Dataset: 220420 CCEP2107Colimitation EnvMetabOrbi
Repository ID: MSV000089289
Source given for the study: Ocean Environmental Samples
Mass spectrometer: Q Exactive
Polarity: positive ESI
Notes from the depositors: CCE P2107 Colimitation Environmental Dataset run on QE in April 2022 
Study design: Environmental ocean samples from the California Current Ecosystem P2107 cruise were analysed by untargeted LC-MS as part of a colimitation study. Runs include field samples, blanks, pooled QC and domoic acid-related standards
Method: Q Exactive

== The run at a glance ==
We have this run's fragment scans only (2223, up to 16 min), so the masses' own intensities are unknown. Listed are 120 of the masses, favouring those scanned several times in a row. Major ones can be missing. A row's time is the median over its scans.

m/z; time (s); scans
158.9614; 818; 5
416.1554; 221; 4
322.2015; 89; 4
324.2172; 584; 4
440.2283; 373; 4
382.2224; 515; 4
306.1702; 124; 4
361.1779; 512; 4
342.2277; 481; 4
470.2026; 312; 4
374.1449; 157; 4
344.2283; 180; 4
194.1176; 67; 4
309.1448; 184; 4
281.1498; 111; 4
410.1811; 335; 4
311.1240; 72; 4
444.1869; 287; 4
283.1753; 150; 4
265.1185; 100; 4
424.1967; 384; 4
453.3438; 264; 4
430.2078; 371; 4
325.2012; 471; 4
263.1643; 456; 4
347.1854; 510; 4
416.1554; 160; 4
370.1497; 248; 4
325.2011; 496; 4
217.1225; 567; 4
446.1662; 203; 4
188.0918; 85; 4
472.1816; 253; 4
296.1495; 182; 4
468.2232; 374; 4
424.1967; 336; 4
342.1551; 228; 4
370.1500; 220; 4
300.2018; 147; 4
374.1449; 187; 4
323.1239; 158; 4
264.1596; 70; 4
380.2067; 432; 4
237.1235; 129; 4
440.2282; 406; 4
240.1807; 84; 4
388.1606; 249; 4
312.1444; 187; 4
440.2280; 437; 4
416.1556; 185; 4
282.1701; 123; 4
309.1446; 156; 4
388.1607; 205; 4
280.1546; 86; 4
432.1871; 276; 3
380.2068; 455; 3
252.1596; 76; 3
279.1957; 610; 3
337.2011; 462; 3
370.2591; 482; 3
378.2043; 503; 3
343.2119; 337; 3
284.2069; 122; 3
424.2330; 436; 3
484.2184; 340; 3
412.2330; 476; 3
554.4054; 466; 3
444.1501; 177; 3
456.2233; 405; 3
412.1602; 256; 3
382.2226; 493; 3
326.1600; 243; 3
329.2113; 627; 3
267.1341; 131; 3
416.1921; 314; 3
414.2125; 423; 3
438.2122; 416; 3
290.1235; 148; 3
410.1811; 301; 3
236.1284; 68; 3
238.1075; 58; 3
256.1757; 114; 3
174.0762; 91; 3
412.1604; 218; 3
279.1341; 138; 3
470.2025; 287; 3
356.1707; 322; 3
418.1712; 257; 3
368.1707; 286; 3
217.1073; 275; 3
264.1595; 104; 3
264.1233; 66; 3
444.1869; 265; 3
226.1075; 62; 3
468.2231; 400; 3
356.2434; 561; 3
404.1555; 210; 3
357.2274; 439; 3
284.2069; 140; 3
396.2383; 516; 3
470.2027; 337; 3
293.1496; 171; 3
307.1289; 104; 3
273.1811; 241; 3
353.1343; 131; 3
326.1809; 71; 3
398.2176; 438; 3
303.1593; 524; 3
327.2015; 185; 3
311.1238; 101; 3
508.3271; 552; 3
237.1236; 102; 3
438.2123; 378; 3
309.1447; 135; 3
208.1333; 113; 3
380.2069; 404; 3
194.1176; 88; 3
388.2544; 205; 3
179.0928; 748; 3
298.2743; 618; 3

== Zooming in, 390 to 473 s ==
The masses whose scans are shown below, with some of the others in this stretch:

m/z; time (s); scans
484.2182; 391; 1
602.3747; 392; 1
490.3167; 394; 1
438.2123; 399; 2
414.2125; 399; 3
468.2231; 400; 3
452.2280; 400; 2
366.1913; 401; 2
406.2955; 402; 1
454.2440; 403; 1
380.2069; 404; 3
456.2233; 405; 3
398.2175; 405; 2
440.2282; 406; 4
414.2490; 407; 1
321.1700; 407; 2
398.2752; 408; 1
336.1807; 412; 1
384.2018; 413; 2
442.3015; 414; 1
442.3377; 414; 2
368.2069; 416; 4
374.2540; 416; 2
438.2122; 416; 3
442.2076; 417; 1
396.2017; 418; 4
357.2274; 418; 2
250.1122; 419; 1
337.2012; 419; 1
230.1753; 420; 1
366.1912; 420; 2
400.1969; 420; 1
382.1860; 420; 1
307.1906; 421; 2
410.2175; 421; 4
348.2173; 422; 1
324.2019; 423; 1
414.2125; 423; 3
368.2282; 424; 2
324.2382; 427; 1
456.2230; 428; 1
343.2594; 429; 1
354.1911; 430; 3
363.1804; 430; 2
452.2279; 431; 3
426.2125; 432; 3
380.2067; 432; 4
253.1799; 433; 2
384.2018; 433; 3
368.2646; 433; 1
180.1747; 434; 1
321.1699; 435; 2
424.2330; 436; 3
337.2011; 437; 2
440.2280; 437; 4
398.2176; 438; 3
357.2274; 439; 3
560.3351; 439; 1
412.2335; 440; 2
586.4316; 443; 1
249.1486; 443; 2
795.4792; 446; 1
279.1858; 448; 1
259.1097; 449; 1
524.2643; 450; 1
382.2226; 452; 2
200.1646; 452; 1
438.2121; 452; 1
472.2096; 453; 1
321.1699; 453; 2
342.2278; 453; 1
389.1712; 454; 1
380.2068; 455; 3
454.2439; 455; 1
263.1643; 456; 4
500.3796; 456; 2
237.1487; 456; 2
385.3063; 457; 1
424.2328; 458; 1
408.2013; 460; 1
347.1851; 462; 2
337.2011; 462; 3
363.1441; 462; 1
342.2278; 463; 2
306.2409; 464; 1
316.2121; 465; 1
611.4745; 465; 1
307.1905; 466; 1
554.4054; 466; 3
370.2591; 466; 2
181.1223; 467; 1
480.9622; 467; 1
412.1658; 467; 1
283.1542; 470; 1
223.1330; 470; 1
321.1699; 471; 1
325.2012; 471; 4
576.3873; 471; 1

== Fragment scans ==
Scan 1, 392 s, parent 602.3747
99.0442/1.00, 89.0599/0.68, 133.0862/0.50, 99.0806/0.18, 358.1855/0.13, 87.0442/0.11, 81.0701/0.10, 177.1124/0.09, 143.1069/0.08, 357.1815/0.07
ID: C27H56NO13+; most likely C27H52O13 as [M+NH4]+. No structure assigned. This scan alone may not settle the call. Confidence 0.91.
Peak formulas, by exact mass:
- 81.0701: C6H9+
- 87.0442: C4H7O2+
- 89.0599: C4H9O2+
- 99.0442: C5H7O2+
- 99.0806: C6H11O+
- 133.0862: C6H13O3+
- 143.1069: C8H15O2+
- 177.1124: C8H17O4+

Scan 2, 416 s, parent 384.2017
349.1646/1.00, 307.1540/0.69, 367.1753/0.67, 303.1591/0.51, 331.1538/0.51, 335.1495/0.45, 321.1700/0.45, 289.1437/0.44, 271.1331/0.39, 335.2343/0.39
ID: C19H30NO7+; most likely C19H26O7 as [M+NH4]+. No structure assigned. Confidence 0.96.
Peak formulas, by exact mass:
- 271.1331: C17H19O3+
- 289.1437: C17H21O4+
- 303.1591: C18H23O4+
- 307.1540: C17H23O5+ (C2H7NO2 lost)
- 321.1700: C18H25O5+ (CH5NO2 lost)
- 331.1538: C19H23O5+ (2 H2O + NH3 lost)
- 335.1495: C18H23O6+
- 349.1646: C19H25O6+ (H2O + NH3 lost)
- 367.1753: C19H27O7+ (NH3 lost)

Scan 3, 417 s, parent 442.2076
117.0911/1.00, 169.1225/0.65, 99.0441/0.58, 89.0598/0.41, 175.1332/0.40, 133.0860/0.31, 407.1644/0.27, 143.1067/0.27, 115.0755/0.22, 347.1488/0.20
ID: C21H32NO9+; most likely C21H28O9 as [M+NH4]+. No structure assigned. Confidence 0.92.
Peak formulas, by exact mass:
- 89.0598: C4H9O2+
- 99.0441: C5H7O2+
- 115.0755: C6H11O2+
- 117.0911: C6H13O2+
- 133.0860: C6H13O3+
- 143.1067: C8H15O2+
- 169.1225: C10H17O2+
- 175.1332: C9H19O3+
- 347.1488: C19H23O6+

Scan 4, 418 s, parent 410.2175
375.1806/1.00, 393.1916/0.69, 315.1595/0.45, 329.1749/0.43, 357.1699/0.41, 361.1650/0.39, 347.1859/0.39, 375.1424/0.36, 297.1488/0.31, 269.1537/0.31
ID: C21H32NO7+; most likely C21H28O7 as [M+NH4]+. No structure assigned. Confidence 0.97.
Peak formulas, by exact mass:
- 269.1537: C18H21O2+
- 297.1488: C19H21O3+
- 315.1595: C19H23O4+
- 329.1749: C20H25O4+
- 347.1859: C20H27O5+ (CH5NO2 lost)
- 357.1699: C21H25O5+ (2 H2O + NH3 lost)
- 361.1650: C20H25O6+
- 375.1806: C21H27O6+ (H2O + NH3 lost)
- 393.1916: C21H29O7+ (NH3 lost)

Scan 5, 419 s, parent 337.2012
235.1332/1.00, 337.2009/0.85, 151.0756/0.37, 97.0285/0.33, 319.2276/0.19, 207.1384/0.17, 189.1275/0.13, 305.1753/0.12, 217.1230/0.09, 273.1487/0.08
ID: Ion formula C19H29O5+; adduct and structure open. Confidence 1.00.
Peak formulas, by exact mass:
- 97.0285: C5H5O2+
- 151.0756: C9H11O2+
- 189.1275: C13H17O+
- 207.1384: C13H19O2+
- 217.1230: C14H17O2+
- 235.1332: C14H19O3+
- 273.1487: C17H21O3+
- 305.1753: C18H25O4+ (CH4O lost)
- 337.2009: C19H29O5+ precursor

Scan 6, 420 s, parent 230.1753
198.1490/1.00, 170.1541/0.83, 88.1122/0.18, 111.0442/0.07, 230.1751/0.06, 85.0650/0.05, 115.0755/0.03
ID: C12H24NO3+; most likely C12H23NO3 as [M+H]+. No structure assigned. Confidence 1.00.
Peak formulas, by exact mass:
- 85.0650: C5H9O+
- 88.1122: C5H14N+
- 111.0442: C6H7O2+
- 170.1541: C10H20NO+ (C2H4O2 lost)
- 198.1490: C11H20NO2+ (CH4O lost)
- 230.1751: C12H24NO3+ precursor

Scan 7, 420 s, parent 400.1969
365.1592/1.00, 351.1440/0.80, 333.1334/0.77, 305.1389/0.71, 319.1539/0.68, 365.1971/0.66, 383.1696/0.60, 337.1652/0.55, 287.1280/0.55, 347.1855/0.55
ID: C19H30NO8+; most likely C19H26O8 as [M+NH4]+. No structure assigned. Confidence 0.96.
Peak formulas, by exact mass:
- 287.1280: C17H19O4+
- 305.1389: C17H21O5+
- 319.1539: C18H23O5+
- 333.1334: C18H21O6+
- 337.1652: C18H25O6+ (CH5NO2 lost)
- 351.1440: C18H23O7+
- 365.1592: C19H25O7+ (H2O + NH3 lost)
- 383.1696: C19H27O8+ (NH3 lost)

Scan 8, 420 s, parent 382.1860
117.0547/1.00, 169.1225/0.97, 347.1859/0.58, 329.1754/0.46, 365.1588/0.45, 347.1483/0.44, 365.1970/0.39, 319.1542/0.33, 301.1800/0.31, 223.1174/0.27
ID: C19H28NO7+; most likely C19H24O7 as [M+NH4]+. No structure assigned. Confidence 0.97.
Peak formulas, by exact mass:
- 117.0547: C5H9O3+
- 169.1225: C10H17O2+
- 223.1174: C9H19O6+
- 319.1542: C18H23O5+ (CH5NO2 lost)
- 347.1483: C19H23O6+ (H2O + NH3 lost)
- 365.1588: C19H25O7+ (NH3 lost)

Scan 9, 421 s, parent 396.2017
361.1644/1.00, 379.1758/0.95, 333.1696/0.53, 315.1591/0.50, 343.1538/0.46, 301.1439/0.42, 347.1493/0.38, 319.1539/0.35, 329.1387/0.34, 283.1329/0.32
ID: C20H30NO7+; most likely C20H26O7 as [M+NH4]+. No structure assigned. Confidence 0.98.
Peak formulas, by exact mass:
- 283.1329: C18H19O3+
- 301.1439: C18H21O4+
- 315.1591: C19H23O4+
- 319.1539: C18H23O5+ (C2H7NO2 lost)
- 329.1387: C19H21O5+
- 333.1696: C19H25O5+ (CH5NO2 lost)
- 343.1538: C20H23O5+ (2 H2O + NH3 lost)
- 347.1493: C19H23O6+
- 361.1644: C20H25O6+ (H2O + NH3 lost)
- 379.1758: C20H27O7+ (NH3 lost)

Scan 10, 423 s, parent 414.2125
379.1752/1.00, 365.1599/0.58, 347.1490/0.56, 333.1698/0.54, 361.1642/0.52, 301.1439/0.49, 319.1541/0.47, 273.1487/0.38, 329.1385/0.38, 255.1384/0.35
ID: C20H32NO8+; most likely C20H28O8 as [M+NH4]+. No structure assigned. Confidence 0.98.
Peak formulas, by exact mass:
- 255.1384: C17H19O2+
- 273.1487: C17H21O3+
- 301.1439: C18H21O4+
- 319.1541: C18H23O5+
- 329.1385: C19H21O5+
- 333.1698: C19H25O5+
- 347.1490: C19H23O6+
- 361.1642: C20H25O6+ (2 H2O + NH3 lost)
- 365.1599: C19H25O7+
- 379.1752: C20H27O7+ (H2O + NH3 lost)

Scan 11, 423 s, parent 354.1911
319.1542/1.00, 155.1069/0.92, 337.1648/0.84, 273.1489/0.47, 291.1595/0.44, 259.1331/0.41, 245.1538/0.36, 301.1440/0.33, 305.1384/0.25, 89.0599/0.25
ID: C18H28NO6+; most likely C18H24O6 as [M+NH4]+. No structure assigned. Confidence 0.99.
Peak formulas, by exact mass:
- 89.0599: C4H9O2+
- 155.1069: C9H15O2+
- 245.1538: C16H21O2+
- 259.1331: C16H19O3+
- 273.1489: C17H21O3+
- 291.1595: C17H23O4+ (CH5NO2 lost)
- 301.1440: C18H21O4+ (2 H2O + NH3 lost)
- 305.1384: C17H21O5+
- 319.1542: C18H23O5+ (H2O + NH3 lost)
- 337.1648: C18H25O6+ (NH3 lost)

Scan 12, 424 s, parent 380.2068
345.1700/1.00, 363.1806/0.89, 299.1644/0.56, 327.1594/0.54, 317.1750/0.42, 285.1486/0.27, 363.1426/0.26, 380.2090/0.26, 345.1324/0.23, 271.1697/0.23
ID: C20H30NO6+; most likely C20H26O6 as [M+NH4]+. No structure assigned. Confidence 0.98.
Peak formulas, by exact mass:
- 271.1697: C18H23O2+
- 285.1486: C18H21O3+
- 299.1644: C19H23O3+
- 317.1750: C19H25O4+ (CH5NO2 lost)
- 327.1594: C20H23O4+ (2 H2O + NH3 lost)
- 345.1700: C20H25O5+ (H2O + NH3 lost)
- 363.1806: C20H27O6+ (NH3 lost)
- 380.2090: C20H30NO6+ precursor

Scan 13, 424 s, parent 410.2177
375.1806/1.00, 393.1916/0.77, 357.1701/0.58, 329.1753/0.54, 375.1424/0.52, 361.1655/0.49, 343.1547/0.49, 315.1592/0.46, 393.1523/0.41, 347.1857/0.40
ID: C21H32NO7+; most likely C21H28O7 as [M+NH4]+. No structure assigned. Confidence 0.97.
Peak formulas, by exact mass:
- 315.1592: C19H23O4+
- 329.1753: C20H25O4+
- 343.1547: C20H23O5+
- 347.1857: C20H27O5+ (CH5NO2 lost)
- 357.1701: C21H25O5+ (2 H2O + NH3 lost)
- 361.1655: C20H25O6+
- 375.1806: C21H27O6+ (H2O + NH3 lost)
- 393.1916: C21H29O7+ (NH3 lost)

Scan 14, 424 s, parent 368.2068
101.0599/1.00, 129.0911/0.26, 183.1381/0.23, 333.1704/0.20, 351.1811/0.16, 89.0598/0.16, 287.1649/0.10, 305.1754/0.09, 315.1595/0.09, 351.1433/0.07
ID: C19H30NO6+; most likely C19H26O6 as [M+NH4]+. No structure assigned. Confidence 0.89.
Peak formulas, by exact mass:
- 89.0598: C4H9O2+
- 101.0599: C5H9O2+
- 129.0911: C7H13O2+
- 183.1381: C11H19O2+
- 287.1649: C18H23O3+
- 305.1754: C18H25O4+ (CH5NO2 lost)
- 315.1595: C19H23O4+ (2 H2O + NH3 lost)
- 333.1704: C19H25O5+ (H2O + NH3 lost)
- 351.1811: C19H27O6+ (NH3 lost)

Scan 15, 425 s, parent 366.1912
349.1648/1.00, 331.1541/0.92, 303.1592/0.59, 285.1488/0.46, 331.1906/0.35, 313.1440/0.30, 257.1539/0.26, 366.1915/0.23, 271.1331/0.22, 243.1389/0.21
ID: C19H28NO6+; most likely C19H24O6 as [M+NH4]+. No structure assigned. Confidence 0.96.
Peak formulas, by exact mass:
- 243.1389: C16H19O2+
- 257.1539: C17H21O2+
- 271.1331: C17H19O3+
- 285.1488: C18H21O3+
- 303.1592: C18H23O4+ (CH5NO2 lost)
- 313.1440: C19H21O4+ (2 H2O + NH3 lost)
- 331.1541: C19H23O5+ (H2O + NH3 lost)
- 349.1648: C19H25O6+ (NH3 lost)
- 366.1915: C19H28NO6+ precursor

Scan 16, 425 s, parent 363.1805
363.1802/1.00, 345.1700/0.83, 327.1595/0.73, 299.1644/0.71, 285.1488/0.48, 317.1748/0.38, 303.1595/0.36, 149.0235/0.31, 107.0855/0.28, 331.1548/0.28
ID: Comes out with scan 12, and the two masses fit one molecule, C20H26O6, as [M+NH4]+ there and [M+H]+ here. The ion is then C20H27O6+.
Peak formulas, by exact mass:
- 107.0855: C8H11+
- 149.0235: C8H5O3+
- 285.1488: C18H21O3+ (C2H6O3 lost)
- 299.1644: C19H23O3+ (CH2O2 + H2O lost)
- 303.1595: C18H23O4+ (C2H4O2 lost)
- 317.1748: C19H25O4+ (CH2O2 lost)
- 327.1595: C20H23O4+ (2 H2O lost)
- 331.1548: C19H23O5+ (CH4O lost)
- 345.1700: C20H25O5+ (H2O lost)
- 363.1802: C20H27O6+ precursor

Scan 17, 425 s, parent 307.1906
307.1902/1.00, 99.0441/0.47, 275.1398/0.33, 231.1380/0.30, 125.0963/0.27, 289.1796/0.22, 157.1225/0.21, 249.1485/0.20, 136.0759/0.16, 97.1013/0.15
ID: Ion formula C18H27O4+; adduct and structure open. Confidence 1.00.
Peak formulas, by exact mass:
- 97.1013: C7H13+
- 99.0441: C5H7O2+
- 125.0963: C8H13O+
- 157.1225: C9H17O2+
- 231.1380: C15H19O2+ (C3H8O2 lost)
- 249.1485: C15H21O3+ (C3H6O lost)
- 289.1796: C18H25O3+ (H2O lost)
- 307.1902: C18H27O4+ precursor

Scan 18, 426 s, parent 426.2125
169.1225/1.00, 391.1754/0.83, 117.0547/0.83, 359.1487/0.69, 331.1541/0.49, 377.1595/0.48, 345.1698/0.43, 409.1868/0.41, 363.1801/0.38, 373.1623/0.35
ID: C21H32NO8+; most likely C21H28O8 as [M+NH4]+. No structure assigned. Confidence 0.98.
Peak formulas, by exact mass:
- 117.0547: C5H9O3+
- 169.1225: C10H17O2+
- 331.1541: C19H23O5+
- 345.1698: C20H25O5+
- 359.1487: C20H23O6+
- 363.1801: C20H27O6+ (CH5NO2 lost)
- 377.1595: C20H25O7+
- 391.1754: C21H27O7+ (H2O + NH3 lost)
- 409.1868: C21H29O8+ (NH3 lost)

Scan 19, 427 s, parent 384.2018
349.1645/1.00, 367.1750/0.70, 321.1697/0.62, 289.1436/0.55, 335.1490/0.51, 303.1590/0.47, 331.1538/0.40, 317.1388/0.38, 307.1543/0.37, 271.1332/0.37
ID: C19H30NO7+; most likely C19H26O7 as [M+NH4]+. No structure assigned. Confidence 0.98.
Peak formulas, by exact mass:
- 271.1332: C17H19O3+
- 289.1436: C17H21O4+
- 303.1590: C18H23O4+
- 307.1543: C17H23O5+ (C2H7NO2 lost)
- 317.1388: C18H21O5+
- 321.1697: C18H25O5+ (CH5NO2 lost)
- 331.1538: C19H23O5+ (2 H2O + NH3 lost)
- 335.1490: C18H23O6+
- 349.1645: C19H25O6+ (H2O + NH3 lost)
- 367.1750: C19H27O7+ (NH3 lost)

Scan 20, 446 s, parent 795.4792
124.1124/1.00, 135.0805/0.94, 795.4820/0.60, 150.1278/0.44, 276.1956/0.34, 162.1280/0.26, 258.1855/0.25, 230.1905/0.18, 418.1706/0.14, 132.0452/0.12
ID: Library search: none. No confident formula. Low-mass fragments fit 162.1280 C11H16N+, 150.1278 C10H16N+, 135.0805 C9H11O+, 124.1124 C8H14N+.

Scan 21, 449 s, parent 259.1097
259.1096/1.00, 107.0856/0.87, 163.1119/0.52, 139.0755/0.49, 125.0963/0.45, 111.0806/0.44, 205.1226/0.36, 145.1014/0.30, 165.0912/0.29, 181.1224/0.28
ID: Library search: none. Formula candidates: C12H20O4P+, score 0.74; C13H20ClO3+, score 0.17. Top candidate: [M+H]+ of C12H19O4P. Assuming C12H20O4P+: assigned product ions: 163.1119 C11H15O+, 145.1014 C11H13+, 125.0963 C8H13O+, 111.0806 C7H11O+, 107.0856 C8H11+.

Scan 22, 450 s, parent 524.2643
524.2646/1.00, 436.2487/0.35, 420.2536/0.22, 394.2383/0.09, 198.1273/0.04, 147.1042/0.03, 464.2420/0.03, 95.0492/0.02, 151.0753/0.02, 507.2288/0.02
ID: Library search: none. Formula candidates: C30H38NO7+, score 0.70. Top candidate: [M+H]+ of C30H37NO7. Assuming C30H38NO7+: fragment formulas: 436.2487 C27H34NO4+, 420.2536 C27H34NO3+, 394.2383 C25H32NO3+, 198.1273 C14H16N+, 151.0753 C9H11O2+, 95.0492 C6H7O+.

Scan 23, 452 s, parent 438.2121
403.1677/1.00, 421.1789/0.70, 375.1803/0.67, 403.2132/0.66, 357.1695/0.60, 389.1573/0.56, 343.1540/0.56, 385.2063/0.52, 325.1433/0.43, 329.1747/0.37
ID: C22H32NO8+; most likely C22H28O8 as [M+NH4]+. No structure assigned. Confidence 0.94.
Peak formulas, by exact mass:
- 325.1433: C20H21O4+
- 329.1747: C20H25O4+
- 343.1540: C20H23O5+
- 357.1695: C21H25O5+
- 375.1803: C21H27O6+ (CH5NO2 lost)

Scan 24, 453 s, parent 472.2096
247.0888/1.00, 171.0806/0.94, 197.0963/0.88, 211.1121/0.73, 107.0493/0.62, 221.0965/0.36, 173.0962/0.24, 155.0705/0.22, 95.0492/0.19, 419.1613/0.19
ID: Best ion formula, uncertain: C23H35ClNO7+. Confidence 0.65.
Peak formulas, by exact mass:
- 95.0492: C6H7O+
- 107.0493: C7H7O+
- 155.0705: C8H11O3+
- 171.0806: C12H11O+
- 173.0962: C12H13O+
- 197.0963: C14H13O+
- 211.1121: C15H15O+
- 221.0965: C16H13O+
- 247.0888: C15H16ClO+
- 419.1613: C23H28ClO5+ (2 H2O + NH3 lost)

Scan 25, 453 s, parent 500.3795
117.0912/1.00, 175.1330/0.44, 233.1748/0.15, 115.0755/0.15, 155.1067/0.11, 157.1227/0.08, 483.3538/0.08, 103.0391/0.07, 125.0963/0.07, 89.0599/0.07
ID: [M+NH4]+ of C24H50O9, probably PPG (8), CC(O)COC(C)COC(C)COC(C)COC(C)COC(C)COC(C)COC(C)CO. Confidence 0.72. Class: Organooxygen compounds.
Peak formulas, by exact mass:
- 89.0599: C4H9O2+
- 103.0391: C4H7O3+
- 115.0755: C6H11O2+
- 117.0912: C6H13O2+
- 125.0963: C8H13O+
- 155.1067: C9H15O2+
- 157.1227: C9H17O2+
- 175.1330: C9H19O3+
- 233.1748: C12H25O4+
- 483.3538: C24H51O9+ (NH3 lost)
Candidates for C24H50O9 [M+NH4]+, with the chance of each:
- PPG (8), CC(O)COC(C)COC(C)COC(C)COC(C)COC(C)COC(C)COC(C)CO (72%)
- OCCCOCCCOCCCOCCCOCCCOCCCOCCCOCCCO (5%)
- CC(O)COC(C)COC(C)COC(C)COCC(C)OCC(C)OCC(C)OCC(C)O (4%)
- other (19%)

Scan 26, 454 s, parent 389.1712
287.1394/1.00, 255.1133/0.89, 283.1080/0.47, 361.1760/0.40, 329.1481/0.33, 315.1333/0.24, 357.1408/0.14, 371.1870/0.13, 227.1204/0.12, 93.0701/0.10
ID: C20H25N2O6+; most likely C20H24N2O6 as [M+H]+. No structure assigned. Confidence 0.89.
Peak formulas, by exact mass:
- 93.0701: C7H9+
- 255.1133: C15H15N2O2+
- 283.1080: C16H15N2O3+
- 287.1394: C16H19N2O3+
- 315.1333: C17H19N2O4+ (C3H6O2 lost)
- 361.1760: C19H25N2O5+ (CO lost)

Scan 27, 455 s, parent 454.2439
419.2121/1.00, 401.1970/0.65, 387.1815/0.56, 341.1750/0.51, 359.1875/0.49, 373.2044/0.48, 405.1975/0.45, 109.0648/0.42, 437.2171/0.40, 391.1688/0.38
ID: C23H36NO8+; most likely C23H32O8 as [M+NH4]+. No structure assigned. Confidence 0.94. Class: Prenol lipids.
Peak formulas, by exact mass:
- 109.0648: C7H9O+
- 341.1750: C21H25O4+
- 387.1815: C22H27O6+
- 401.1970: C23H29O6+ (2 H2O + NH3 lost)
- 437.2171: C23H33O8+ (NH3 lost)

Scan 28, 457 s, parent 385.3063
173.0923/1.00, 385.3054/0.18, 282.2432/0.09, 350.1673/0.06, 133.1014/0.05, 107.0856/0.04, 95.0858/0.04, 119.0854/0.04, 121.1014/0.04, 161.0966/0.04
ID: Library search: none. Formula candidates: C21H41N2O4+, score 0.61. Top candidate: [M+H]+ of C21H40N2O4. Assuming C21H41N2O4+: assigned ions: 282.2432 C17H32NO2+, 173.0923 C7H13N2O3+, 133.1014 C10H13+, 119.0854 C9H11+, 107.0856 C8H11+, 95.0858 C7H11+.

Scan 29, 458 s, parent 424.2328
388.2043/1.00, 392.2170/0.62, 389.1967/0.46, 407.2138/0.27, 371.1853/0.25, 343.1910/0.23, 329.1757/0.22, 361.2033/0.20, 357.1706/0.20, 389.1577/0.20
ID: C22H34NO7+; most likely C22H30O7 as [M+NH4]+. No structure assigned. This scan alone may not settle the call. Confidence 0.91.
Peak formulas, by exact mass:
- 329.1757: C20H25O4+
- 343.1910: C21H27O4+
- 357.1706: C21H25O5+
- 371.1853: C22H27O5+ (2 H2O + NH3 lost)
- 389.1967: C22H29O6+ (H2O + NH3 lost)

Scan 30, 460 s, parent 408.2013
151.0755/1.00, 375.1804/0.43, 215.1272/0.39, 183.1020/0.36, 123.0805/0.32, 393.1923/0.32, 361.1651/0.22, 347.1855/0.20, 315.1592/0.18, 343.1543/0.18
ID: C21H30NO7+; most likely C21H26O7 as [M+NH4]+. No structure assigned. This scan alone may not settle the call. Confidence 0.89.
Peak formulas, by exact mass:
- 123.0805: C8H11O+
- 151.0755: C9H11O2+
- 183.1020: C10H15O3+
- 215.1272: C11H19O4+
- 315.1592: C19H23O4+ (C2H7NO3 lost)
- 343.1543: C20H23O5+
- 347.1855: C20H27O5+ (CH3NO2 lost)
- 361.1651: C20H25O6+ (CH5NO lost)

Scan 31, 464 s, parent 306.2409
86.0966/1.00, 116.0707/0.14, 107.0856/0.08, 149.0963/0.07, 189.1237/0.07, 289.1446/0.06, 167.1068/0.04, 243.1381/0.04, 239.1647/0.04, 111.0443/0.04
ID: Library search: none. No confident formula. Low-mass fragments fit 116.0707 C5H10NO2+, 107.0856 C8H11+, 86.0966 C5H12N+.

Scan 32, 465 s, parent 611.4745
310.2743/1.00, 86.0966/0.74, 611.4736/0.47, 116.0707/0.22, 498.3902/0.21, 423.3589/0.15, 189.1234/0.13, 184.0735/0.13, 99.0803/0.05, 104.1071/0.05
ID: C33H63N4O6+; most likely C33H62N4O6 as [M+H]+. No structure assigned. Confidence 0.84.
Peak formulas, by exact mass:
- 86.0966: C5H12N+
- 99.0803: C6H11O+
- 104.1071: C5H14NO+
- 116.0707: C5H10NO2+
- 189.1234: C8H17N2O3+
- 310.2743: C19H36NO2+
- 423.3589: C25H47N2O3+
- 498.3902: C27H52N3O5+
- 611.4736: C33H63N4O6+ precursor

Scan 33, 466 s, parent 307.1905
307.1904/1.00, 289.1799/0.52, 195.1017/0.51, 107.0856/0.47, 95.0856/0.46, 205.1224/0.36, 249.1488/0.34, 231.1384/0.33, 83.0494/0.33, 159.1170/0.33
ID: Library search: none. No confident formula. Precursor loses H2O to 289.1799. Low-mass fragments fit 159.1170 C12H15+, 107.0856 C8H11+, 95.0856 C7H11+, 83.0494 C5H7O+.

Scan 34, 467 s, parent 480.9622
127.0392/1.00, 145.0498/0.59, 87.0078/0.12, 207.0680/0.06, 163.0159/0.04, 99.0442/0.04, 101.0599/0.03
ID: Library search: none. No confident formula. Low-mass fragments fit 145.0498 C6H9O4+, 127.0392 C6H7O3+, 87.0078 C3H3O3+.

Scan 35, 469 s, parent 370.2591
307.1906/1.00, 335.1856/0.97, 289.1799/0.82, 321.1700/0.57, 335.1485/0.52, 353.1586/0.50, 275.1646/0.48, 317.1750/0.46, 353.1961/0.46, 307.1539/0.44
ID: C20H36NO5+; most likely C20H32O5 as [M+NH4]+. No structure assigned.

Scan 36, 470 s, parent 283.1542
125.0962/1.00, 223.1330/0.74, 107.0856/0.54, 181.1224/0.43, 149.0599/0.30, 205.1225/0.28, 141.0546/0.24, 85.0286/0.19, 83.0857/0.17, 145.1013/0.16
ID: C15H23O5+; most likely C15H22O5 as [M+H]+. No structure assigned. Confidence 0.89.
Peak formulas, by exact mass:
- 83.0857: C6H11+
- 85.0286: C4H5O2+
- 107.0856: C8H11+
- 125.0962: C8H13O+
- 141.0546: C7H9O3+
- 145.1013: C11H13+
- 149.0599: C9H9O2+
- 181.1224: C11H17O2+
- 205.1225: C13H17O2+ (C2H6O3 lost)
- 223.1330: C13H19O3+ (C2H4O2 lost)

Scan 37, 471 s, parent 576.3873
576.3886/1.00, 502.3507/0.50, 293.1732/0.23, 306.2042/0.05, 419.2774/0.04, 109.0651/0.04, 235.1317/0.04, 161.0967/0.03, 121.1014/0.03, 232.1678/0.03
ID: C31H55NNaO7+; most likely C31H55NO7 as [M+Na]+. No structure assigned. Confidence 0.86.
Peak formulas, by exact mass:
- 109.0651: C7H9O+
- 121.1014: C9H13+
- 161.0967: C11H13O+
- 232.1678: C13H23NNaO+
- 235.1317: C12H20NaO3+
- 293.1732: C15H26NaO4+
- 306.2042: C16H29NNaO3+
- 419.2774: C23H40NaO5+
- 502.3507: C28H49NNaO5+ (C3H6O2 lost)
- 576.3886: C31H55NNaO7+ precursor

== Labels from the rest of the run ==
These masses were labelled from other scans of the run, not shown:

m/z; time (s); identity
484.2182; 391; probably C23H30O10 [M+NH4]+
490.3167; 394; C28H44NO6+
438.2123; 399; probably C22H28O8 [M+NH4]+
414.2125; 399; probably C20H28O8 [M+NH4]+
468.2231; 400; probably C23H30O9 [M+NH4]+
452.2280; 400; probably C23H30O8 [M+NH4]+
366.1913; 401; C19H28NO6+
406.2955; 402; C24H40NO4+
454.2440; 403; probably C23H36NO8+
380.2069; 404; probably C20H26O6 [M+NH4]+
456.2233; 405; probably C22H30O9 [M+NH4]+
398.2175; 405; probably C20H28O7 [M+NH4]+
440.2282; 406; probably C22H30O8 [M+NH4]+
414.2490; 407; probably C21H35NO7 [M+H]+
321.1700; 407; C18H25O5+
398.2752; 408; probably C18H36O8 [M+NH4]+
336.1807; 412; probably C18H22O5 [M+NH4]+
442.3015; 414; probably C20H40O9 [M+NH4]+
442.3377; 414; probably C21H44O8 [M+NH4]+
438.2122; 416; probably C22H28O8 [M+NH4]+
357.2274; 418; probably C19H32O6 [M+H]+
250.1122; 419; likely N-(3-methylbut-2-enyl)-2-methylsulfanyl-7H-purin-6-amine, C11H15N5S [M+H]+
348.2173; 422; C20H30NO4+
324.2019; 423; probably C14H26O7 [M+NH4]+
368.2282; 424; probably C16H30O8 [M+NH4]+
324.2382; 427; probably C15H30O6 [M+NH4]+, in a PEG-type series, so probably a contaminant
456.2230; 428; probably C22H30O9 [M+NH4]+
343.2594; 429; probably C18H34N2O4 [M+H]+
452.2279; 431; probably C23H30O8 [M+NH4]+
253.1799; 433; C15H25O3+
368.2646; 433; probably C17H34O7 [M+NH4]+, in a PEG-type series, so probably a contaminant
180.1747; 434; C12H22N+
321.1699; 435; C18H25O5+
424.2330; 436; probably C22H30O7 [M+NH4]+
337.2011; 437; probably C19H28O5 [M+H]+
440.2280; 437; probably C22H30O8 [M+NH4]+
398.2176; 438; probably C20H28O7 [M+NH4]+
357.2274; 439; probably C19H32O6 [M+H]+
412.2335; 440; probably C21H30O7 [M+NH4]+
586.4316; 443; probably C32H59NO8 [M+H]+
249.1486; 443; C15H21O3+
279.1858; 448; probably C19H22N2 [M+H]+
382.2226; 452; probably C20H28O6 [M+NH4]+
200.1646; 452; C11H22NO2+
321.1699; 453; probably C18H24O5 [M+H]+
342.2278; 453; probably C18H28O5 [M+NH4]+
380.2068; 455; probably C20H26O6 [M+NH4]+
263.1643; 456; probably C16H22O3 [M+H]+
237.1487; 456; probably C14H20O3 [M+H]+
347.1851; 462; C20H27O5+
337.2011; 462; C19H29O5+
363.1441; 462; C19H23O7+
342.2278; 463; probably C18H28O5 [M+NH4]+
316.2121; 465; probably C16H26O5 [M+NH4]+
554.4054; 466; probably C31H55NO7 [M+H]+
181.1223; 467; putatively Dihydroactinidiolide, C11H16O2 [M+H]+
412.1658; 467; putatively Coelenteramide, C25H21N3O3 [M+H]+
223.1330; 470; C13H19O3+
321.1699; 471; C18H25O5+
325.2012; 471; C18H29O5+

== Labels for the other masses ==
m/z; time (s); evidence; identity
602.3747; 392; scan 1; probably C27H52O13 [M+NH4]+
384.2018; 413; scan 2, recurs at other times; probably C19H26O7 [M+NH4]+ (perhaps background, or a peak's tail)
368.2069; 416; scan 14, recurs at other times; probably C19H26O6 [M+NH4]+ (perhaps background, or a peak's tail)
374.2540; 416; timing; probably [M+NH4]+ of the molecule that gives 357.2274 (C19H32O6)
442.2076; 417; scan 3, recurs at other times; probably C21H28O9 [M+NH4]+ (perhaps background, or a peak's tail)
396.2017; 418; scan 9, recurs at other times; probably C20H26O7 [M+NH4]+ (perhaps background, or a peak's tail)
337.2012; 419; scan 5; C19H29O5+
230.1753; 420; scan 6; probably C12H23NO3 [M+H]+
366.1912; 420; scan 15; probably C19H24O6 [M+NH4]+
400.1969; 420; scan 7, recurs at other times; probably C19H26O8 [M+NH4]+ (perhaps background, or a peak's tail)
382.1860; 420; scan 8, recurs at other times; probably C19H24O7 [M+NH4]+ (perhaps background, or a peak's tail)
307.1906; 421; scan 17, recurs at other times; C18H27O4+ (perhaps background, or a peak's tail)
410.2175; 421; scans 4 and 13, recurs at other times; probably C21H28O7 [M+NH4]+ (perhaps background, or a peak's tail)
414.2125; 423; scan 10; probably C20H28O8 [M+NH4]+
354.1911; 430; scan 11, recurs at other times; probably C18H24O6 [M+NH4]+ (perhaps background, or a peak's tail)
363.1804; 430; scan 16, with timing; probably [M+H]+ of the molecule that gives 380.2067 (C20H26O6)
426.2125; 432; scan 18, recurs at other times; probably C21H28O8 [M+NH4]+ (perhaps background, or a peak's tail)
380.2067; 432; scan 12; probably C20H26O6 [M+NH4]+
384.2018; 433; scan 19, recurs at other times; probably C19H26O7 [M+NH4]+ (perhaps background, or a peak's tail)
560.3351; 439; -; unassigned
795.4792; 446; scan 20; unassigned
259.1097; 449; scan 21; unassigned
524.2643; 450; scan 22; unassigned
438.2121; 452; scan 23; probably C22H28O8 [M+NH4]+
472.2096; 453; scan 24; tentatively C23H35ClNO7+
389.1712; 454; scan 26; probably C20H24N2O6 [M+H]+
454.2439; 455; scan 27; probably C23H32O8 [M+NH4]+
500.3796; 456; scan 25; likely PPG (8), C24H50O9 [M+NH4]+, usually a lab contaminant
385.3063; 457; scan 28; unassigned
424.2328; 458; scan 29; probably C22H30O7 [M+NH4]+
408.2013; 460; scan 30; probably C21H26O7 [M+NH4]+
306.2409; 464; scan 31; unassigned
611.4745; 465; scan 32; probably C33H62N4O6 [M+H]+
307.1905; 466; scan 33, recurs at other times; unassigned (perhaps background, or a peak's tail)
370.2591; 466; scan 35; probably C20H32O5 [M+NH4]+
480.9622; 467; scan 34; unassigned
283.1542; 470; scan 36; probably C15H22O5 [M+H]+
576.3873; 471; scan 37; probably C31H55NO7 [M+Na]+

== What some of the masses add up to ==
- At 418 s, 2 masses probably come from one molecule, C19H32O6: 357.2274 [M+H]+ and 374.2540 [M+NH4]+.
- At 432 s, 2 masses probably come from one molecule, C20H26O6: 380.2067 [M+NH4]+ and 363.1804 [M+H]+.